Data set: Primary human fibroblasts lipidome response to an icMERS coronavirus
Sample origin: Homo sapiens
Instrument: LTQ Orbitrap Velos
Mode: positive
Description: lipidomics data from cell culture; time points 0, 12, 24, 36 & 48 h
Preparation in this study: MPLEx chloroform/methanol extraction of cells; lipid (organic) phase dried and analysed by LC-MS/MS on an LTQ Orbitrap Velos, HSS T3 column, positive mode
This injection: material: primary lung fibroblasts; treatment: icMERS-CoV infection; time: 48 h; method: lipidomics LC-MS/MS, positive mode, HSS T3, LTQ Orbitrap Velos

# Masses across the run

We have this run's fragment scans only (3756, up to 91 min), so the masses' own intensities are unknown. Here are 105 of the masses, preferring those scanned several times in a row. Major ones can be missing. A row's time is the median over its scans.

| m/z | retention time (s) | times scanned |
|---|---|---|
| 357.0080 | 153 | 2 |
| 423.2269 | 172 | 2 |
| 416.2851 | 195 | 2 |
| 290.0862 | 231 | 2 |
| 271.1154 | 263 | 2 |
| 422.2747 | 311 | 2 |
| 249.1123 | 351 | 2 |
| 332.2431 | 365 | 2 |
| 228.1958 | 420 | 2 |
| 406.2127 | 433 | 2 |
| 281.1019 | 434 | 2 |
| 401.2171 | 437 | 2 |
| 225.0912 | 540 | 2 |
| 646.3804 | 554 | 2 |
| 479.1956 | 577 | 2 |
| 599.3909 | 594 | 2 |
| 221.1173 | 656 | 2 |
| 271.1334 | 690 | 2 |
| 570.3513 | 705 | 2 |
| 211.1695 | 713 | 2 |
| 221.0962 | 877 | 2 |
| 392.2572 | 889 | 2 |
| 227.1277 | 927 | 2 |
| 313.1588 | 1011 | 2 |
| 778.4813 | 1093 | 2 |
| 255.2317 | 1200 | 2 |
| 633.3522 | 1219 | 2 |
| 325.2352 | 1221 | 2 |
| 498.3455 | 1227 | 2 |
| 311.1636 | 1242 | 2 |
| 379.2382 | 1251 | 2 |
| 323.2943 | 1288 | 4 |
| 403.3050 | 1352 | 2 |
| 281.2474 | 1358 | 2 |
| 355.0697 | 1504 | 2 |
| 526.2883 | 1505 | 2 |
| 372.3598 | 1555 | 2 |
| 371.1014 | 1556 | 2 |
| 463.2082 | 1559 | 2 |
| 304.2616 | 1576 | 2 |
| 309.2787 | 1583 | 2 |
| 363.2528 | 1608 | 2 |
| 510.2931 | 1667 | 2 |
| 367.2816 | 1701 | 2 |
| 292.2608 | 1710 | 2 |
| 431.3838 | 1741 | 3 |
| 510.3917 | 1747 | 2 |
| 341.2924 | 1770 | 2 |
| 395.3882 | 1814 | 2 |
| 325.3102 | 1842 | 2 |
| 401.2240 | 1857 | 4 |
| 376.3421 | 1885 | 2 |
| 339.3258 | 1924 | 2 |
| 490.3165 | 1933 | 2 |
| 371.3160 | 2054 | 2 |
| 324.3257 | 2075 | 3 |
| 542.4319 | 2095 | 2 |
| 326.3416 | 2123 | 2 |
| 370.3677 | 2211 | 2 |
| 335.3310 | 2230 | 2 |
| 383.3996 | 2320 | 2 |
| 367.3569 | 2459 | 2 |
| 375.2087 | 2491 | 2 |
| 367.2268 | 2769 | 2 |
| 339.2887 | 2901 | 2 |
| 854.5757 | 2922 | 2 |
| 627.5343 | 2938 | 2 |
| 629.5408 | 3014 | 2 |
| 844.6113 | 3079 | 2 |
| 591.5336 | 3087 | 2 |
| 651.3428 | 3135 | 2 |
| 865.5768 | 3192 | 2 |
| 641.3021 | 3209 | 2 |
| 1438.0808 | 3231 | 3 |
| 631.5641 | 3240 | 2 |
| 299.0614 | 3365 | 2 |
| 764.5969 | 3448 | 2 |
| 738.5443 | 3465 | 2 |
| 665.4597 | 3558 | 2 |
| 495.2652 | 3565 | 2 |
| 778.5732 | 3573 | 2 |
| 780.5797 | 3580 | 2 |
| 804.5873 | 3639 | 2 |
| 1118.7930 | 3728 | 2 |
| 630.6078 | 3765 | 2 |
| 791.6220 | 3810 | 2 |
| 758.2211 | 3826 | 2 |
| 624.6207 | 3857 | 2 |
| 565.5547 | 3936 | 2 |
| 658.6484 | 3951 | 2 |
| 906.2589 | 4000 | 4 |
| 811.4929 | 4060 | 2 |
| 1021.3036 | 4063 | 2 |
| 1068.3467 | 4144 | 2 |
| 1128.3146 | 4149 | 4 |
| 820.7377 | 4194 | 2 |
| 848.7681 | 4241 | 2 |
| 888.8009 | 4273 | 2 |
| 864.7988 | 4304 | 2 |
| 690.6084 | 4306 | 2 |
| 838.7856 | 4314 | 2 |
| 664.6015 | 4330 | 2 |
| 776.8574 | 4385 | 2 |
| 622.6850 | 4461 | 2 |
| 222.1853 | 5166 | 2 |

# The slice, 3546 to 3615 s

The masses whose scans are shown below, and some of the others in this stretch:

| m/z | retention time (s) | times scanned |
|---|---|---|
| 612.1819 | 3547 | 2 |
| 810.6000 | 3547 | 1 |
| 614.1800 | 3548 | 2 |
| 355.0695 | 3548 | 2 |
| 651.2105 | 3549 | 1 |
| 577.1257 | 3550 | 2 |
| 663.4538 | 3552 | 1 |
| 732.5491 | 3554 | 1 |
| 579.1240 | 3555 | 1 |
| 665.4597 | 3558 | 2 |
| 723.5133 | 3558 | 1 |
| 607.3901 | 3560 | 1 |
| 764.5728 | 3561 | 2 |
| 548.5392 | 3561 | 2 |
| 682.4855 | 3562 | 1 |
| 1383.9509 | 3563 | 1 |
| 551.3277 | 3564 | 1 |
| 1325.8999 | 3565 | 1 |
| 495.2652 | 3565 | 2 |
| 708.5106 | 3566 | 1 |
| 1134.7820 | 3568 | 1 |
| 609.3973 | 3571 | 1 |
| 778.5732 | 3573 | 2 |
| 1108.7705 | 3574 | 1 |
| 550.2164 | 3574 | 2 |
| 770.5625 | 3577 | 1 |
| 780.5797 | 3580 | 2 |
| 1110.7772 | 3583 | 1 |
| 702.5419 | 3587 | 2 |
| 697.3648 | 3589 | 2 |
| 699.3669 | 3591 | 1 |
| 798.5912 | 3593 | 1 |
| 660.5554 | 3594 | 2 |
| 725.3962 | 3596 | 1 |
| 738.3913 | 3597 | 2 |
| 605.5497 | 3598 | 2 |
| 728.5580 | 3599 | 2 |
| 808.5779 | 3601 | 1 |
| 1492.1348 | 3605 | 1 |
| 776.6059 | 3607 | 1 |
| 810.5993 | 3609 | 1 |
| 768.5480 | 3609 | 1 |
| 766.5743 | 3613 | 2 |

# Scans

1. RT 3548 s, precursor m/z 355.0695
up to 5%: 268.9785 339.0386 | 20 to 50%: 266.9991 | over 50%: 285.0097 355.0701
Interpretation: Reads as siloxane background ion.

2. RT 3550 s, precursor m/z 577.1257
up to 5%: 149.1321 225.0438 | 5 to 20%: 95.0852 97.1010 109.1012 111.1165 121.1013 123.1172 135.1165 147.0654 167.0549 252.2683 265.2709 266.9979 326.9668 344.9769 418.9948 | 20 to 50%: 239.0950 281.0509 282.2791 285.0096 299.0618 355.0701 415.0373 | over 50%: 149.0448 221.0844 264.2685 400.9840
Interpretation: Fragments with one fitting formula: 135.1165 C10H15+, 123.1172 C9H15+, 121.1013 C9H13+, 111.1165 C8H15+, 109.1012 C8H13+, 97.1010 C7H13+, 95.0852 C7H11+.

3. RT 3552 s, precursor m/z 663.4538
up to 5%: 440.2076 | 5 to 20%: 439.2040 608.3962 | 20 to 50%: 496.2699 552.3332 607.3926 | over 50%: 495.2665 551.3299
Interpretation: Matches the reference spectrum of Tris(2,4-di-tert-butylphenyl)phosphate. Formula C42H63O4P, ion [M+H]+, structure CC(C)(C)c1ccc(OP(=O)(Oc2ccc(C(C)(C)C)cc2C(C)(C)C)Oc2ccc(C(C)(C)C)cc2C(C)(C)C)c(C(C)(C)C)c1.
Fragment ions: 439.2040 C26H32O4P+; 495.2665 C30H40O4P+; 551.3299 C34H48O4P+; 607.3926 C38H56O4P+

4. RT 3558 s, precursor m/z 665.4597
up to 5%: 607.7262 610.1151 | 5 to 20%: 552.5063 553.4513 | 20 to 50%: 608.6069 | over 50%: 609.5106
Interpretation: Ion formula probably C42H64O4P+. What was isolated is the M+2 isotope of that ion.

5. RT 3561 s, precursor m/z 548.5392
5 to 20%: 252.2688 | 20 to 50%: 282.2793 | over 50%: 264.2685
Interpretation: Fragments are those of a ceramide. Mass fits Cer 18:1;O2/18:0, C36H71NO3, as [M+H-H2O]+.
Fragment ions: 252.2688 C17H34N+; 264.2685 C18H34N+; 282.2793 C18H36NO+

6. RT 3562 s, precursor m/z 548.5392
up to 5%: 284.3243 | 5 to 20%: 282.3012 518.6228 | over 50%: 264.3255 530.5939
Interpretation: Ion formula C36H70NO2+; adduct and structure open. A better scan would help confirm this. Some main peaks are unassigned, so the spectrum may be mixed.

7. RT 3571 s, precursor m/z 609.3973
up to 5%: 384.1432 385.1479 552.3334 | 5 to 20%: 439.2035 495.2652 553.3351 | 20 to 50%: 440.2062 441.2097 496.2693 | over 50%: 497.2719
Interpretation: Ion formula probably C38H56O4P+. What was isolated is the M+2 isotope of that ion.

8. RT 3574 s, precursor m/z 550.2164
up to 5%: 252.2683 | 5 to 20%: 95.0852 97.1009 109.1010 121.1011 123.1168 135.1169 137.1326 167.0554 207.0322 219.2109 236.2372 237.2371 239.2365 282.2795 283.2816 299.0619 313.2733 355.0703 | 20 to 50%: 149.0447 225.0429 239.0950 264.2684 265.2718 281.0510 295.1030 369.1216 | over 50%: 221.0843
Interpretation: Fragments with one fitting formula: 137.1326 C10H17+, 135.1169 C10H15+, 123.1168 C9H15+, 121.1011 C9H13+, 109.1010 C8H13+, 97.1009 C7H13+, 95.0852 C7H11+.

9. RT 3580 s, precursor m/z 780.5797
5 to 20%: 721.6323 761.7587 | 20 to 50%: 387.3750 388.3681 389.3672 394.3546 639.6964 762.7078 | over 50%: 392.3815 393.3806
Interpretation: Ion formula probably C45H81NO7P+. What was isolated is the M+2 isotope of that ion.

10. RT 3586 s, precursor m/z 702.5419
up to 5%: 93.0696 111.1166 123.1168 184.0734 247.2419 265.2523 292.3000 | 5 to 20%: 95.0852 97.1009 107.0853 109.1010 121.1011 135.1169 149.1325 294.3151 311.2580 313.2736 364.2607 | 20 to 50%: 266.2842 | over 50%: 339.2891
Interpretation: Ion C39H77NO7P+, likely [M+H]+ of C39H76NO7P; structure open. Likely class: Glycerophospholipids.
Fragment ions: 93.0696 C7H9+; 95.0852 C7H11+; 97.1009 C7H13+; 107.0853 C8H11+; 109.1010 C8H13+; 111.1166 C8H15+; 121.1011 C9H13+; 123.1168 C9H15+; 135.1169 C10H15+; 149.1325 C11H17+; 184.0734 C5H15NO4P+; 265.2523 C18H33O+; 266.2842 C18H36N+; 294.3151 C20H40N+; 311.2580 C19H35O3+; 313.2736 C19H37O3+; 339.2891 C21H39O3+; 364.2607 C18H39NO4P+

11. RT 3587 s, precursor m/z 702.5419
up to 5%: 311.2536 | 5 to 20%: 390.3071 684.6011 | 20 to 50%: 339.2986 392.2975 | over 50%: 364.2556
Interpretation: Ion formula probably C39H77NO7P+. A better scan would help confirm this.

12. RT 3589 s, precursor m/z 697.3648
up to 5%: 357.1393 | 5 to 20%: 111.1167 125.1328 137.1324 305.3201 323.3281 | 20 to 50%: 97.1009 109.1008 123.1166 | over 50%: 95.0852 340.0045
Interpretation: Fragments with one fitting formula: 137.1324 C10H17+, 125.1328 C9H17+, 123.1166 C9H15+, 111.1167 C8H15+, 109.1008 C8H13+, 97.1009 C7H13+, 95.0852 C7H11+.

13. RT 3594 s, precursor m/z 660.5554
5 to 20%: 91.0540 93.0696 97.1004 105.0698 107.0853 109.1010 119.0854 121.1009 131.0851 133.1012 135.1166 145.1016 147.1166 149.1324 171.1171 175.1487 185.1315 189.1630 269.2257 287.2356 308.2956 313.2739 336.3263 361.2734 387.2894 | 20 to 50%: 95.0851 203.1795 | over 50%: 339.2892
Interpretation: [M+NH4]+ of DG 38:5, C41H70O5 (rule-based lipid annotation). Sum composition; the individual chains are not resolved.
Fragment ions: 91.0540 C7H7+; 93.0696 C7H9+; 95.0851 C7H11+; 97.1004 C7H13+; 105.0698 C8H9+; 107.0853 C8H11+; 109.1010 C8H13+; 119.0854 C9H11+; 121.1009 C9H13+; 131.0851 C10H11+; 133.1012 C10H13+; 135.1166 C10H15+; 145.1016 C11H13+; 147.1166 C11H15+; 149.1324 C11H17+; 171.1171 C13H15+; 175.1487 C13H19+; 185.1315 C14H17+; 189.1630 C14H21+; 203.1795 C15H23+; 269.2257 C20H29+; 287.2356 C20H31O+; 308.2956 C20H38NO+; 313.2739 C19H37O3+; 336.3263 C22H42NO+; 339.2892 C21H39O3+; 361.2734 C23H37O3+; 387.2894 C25H39O3+

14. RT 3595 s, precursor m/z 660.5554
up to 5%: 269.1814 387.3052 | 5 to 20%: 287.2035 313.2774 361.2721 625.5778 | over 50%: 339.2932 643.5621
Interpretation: Ion formula probably C41H74NO5+. Some main peaks are unassigned, so the spectrum may be mixed.

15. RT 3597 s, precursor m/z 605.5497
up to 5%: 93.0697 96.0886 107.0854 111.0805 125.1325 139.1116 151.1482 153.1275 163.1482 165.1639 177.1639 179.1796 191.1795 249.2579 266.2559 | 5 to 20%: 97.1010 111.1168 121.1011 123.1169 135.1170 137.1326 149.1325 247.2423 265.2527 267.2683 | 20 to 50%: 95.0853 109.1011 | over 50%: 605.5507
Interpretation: Ion formula C39H73O4+; adduct and structure open. Likely class: Glycerolipids.
Fragment ions: 93.0697 C7H9+; 95.0853 C7H11+; 97.1010 C7H13+; 107.0854 C8H11+; 109.1011 C8H13+; 111.1168 C8H15+; 121.1011 C9H13+; 123.1169 C9H15+; 125.1325 C9H17+; 135.1170 C10H15+; 137.1326 C10H17+; 149.1325 C11H17+; 151.1482 C11H19+; 153.1275 C10H17O+; 163.1482 C12H19+; 165.1639 C12H21+; 177.1639 C13H21+; 179.1796 C13H23+; 247.2423 C18H31+; 249.2579 C18H33+; 265.2527 C18H33O+; 267.2683 C18H35O+; 605.5507 precursor

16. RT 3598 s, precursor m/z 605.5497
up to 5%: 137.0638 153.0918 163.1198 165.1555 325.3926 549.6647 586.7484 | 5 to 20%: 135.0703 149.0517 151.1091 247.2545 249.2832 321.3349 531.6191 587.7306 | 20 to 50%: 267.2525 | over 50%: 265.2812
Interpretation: Ion formula C39H73O4+; adduct and structure open. A better scan would help confirm this.

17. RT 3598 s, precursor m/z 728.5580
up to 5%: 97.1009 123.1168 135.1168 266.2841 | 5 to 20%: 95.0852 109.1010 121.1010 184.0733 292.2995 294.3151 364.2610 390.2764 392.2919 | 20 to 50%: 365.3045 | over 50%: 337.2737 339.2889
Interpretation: Ion C41H79NO7P+, likely [M+H]+ of C41H78NO7P; structure open. Likely class: Glycerophospholipids.
Fragment ions: 95.0852 C7H11+; 109.1010 C8H13+; 121.1010 C9H13+; 135.1168 C10H15+; 184.0733 C5H15NO4P+; 292.2995 C20H38N+; 294.3151 C20H40N+; 337.2737 C21H37O3+; 339.2889 C21H39O3+; 364.2610 C18H39NO4P+; 365.3045 C23H41O3+; 390.2764 C20H41NO4P+; 392.2919 C20H43NO4P+

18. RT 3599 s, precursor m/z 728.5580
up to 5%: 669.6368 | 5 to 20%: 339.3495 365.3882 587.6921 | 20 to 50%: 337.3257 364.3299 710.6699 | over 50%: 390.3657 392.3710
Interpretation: Ion formula C41H79NO7P+; adduct and structure open. A better scan would help confirm this. Some main peaks are unassigned, so the spectrum may be mixed.

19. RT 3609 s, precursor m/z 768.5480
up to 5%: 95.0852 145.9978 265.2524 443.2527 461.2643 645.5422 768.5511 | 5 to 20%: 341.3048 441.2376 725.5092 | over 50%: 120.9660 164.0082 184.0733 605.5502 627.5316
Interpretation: Ion formula C41H80NNaO8P+; adduct and structure open. Likely class: Glycerophospholipids.
Fragment ions: 145.9978 C2H6NNaO3P+; 164.0082 C2H8NNaO4P+; 265.2524 C18H33O+; 341.3048 C21H41O3+; 441.2376 C21H39NaO6P+; 627.5316 C39H72NaO4+; 725.5092 C39H75NaO8P+; 768.5511 precursor

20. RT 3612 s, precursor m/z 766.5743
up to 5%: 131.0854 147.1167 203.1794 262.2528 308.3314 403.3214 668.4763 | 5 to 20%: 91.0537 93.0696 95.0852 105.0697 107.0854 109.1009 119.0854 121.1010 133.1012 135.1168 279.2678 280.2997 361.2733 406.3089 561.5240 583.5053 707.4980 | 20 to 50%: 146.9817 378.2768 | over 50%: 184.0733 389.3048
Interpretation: Ion formula C44H81NO7P+; adduct and structure open. Likely class: Glycerophospholipids.
Fragment ions: 91.0537 C7H7+; 93.0696 C7H9+; 95.0852 C7H11+; 105.0697 C8H9+; 107.0854 C8H11+; 109.1009 C8H13+; 119.0854 C9H11+; 121.1010 C9H13+; 133.1012 C10H13+; 135.1168 C10H15+; 184.0733 C5H15NO4P+; 203.1794 C15H23+; 262.2528 C18H32N+; 279.2678 C19H35O+; 280.2997 C19H38N+; 308.3314 C21H42N+; 361.2733 C23H37O3+; 378.2768 C19H41NO4P+; 389.3048 C25H41O3+; 561.5240 C37H69O3+; 583.5053 C39H67O3+; 707.4980 C41H72O7P+

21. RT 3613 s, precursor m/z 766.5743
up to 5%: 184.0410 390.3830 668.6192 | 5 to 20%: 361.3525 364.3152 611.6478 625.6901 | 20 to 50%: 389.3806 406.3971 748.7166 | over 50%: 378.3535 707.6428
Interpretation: Ion formula probably C44H81NO7P+. Some main peaks are unassigned, so the spectrum may be mixed.

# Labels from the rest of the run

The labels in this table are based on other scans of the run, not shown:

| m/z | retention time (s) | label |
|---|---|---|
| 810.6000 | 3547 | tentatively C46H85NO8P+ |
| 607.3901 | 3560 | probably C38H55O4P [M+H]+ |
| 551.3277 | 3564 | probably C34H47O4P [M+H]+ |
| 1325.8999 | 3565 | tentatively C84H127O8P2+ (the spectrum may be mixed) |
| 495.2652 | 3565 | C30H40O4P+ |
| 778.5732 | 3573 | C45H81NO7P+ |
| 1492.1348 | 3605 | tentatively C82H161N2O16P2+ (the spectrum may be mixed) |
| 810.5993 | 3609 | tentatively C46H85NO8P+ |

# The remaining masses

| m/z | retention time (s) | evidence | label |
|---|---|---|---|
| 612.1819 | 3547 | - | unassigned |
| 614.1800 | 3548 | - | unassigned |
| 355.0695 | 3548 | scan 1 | probably a siloxane background ion |
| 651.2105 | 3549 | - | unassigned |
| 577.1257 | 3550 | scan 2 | unassigned |
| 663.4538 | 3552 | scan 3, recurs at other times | putatively Tris(2,4-di-tert-butylphenyl)phosphate, C42H63O4P [M+H]+, usually a lab contaminant (perhaps background, or a peak's tail) |
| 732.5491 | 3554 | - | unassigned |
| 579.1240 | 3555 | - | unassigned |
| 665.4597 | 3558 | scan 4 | perhaps an isotope peak of C42H64O4P+ |
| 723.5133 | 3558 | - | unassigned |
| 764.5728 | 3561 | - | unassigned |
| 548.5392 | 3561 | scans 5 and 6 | Cer 18:1;O2/18:0, C36H71NO3 [M+H-H2O]+ |
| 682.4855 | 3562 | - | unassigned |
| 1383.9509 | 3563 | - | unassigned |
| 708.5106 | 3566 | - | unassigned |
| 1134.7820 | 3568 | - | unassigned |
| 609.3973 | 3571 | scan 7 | perhaps an isotope peak of C38H56O4P+ |
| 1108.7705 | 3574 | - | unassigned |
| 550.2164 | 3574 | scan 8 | unassigned |
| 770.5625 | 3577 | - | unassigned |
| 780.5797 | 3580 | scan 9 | perhaps an isotope peak of C45H81NO7P+ |
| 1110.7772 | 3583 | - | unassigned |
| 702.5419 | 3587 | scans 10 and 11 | probably C39H76NO7P [M+H]+ |
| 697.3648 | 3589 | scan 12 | unassigned |
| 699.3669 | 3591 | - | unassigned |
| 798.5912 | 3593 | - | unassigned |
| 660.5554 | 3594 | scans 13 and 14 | DG 38:5, C41H70O5 [M+NH4]+ |
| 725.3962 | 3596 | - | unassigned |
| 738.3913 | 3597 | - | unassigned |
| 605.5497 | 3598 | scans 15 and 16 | C39H73O4+ |
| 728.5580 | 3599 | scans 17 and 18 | probably C41H78NO7P [M+H]+ |
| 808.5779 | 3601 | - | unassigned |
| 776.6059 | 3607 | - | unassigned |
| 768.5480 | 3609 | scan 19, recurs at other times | C41H80NNaO8P+ (perhaps background, or a peak's tail) |
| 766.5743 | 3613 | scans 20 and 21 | C44H81NO7P+ |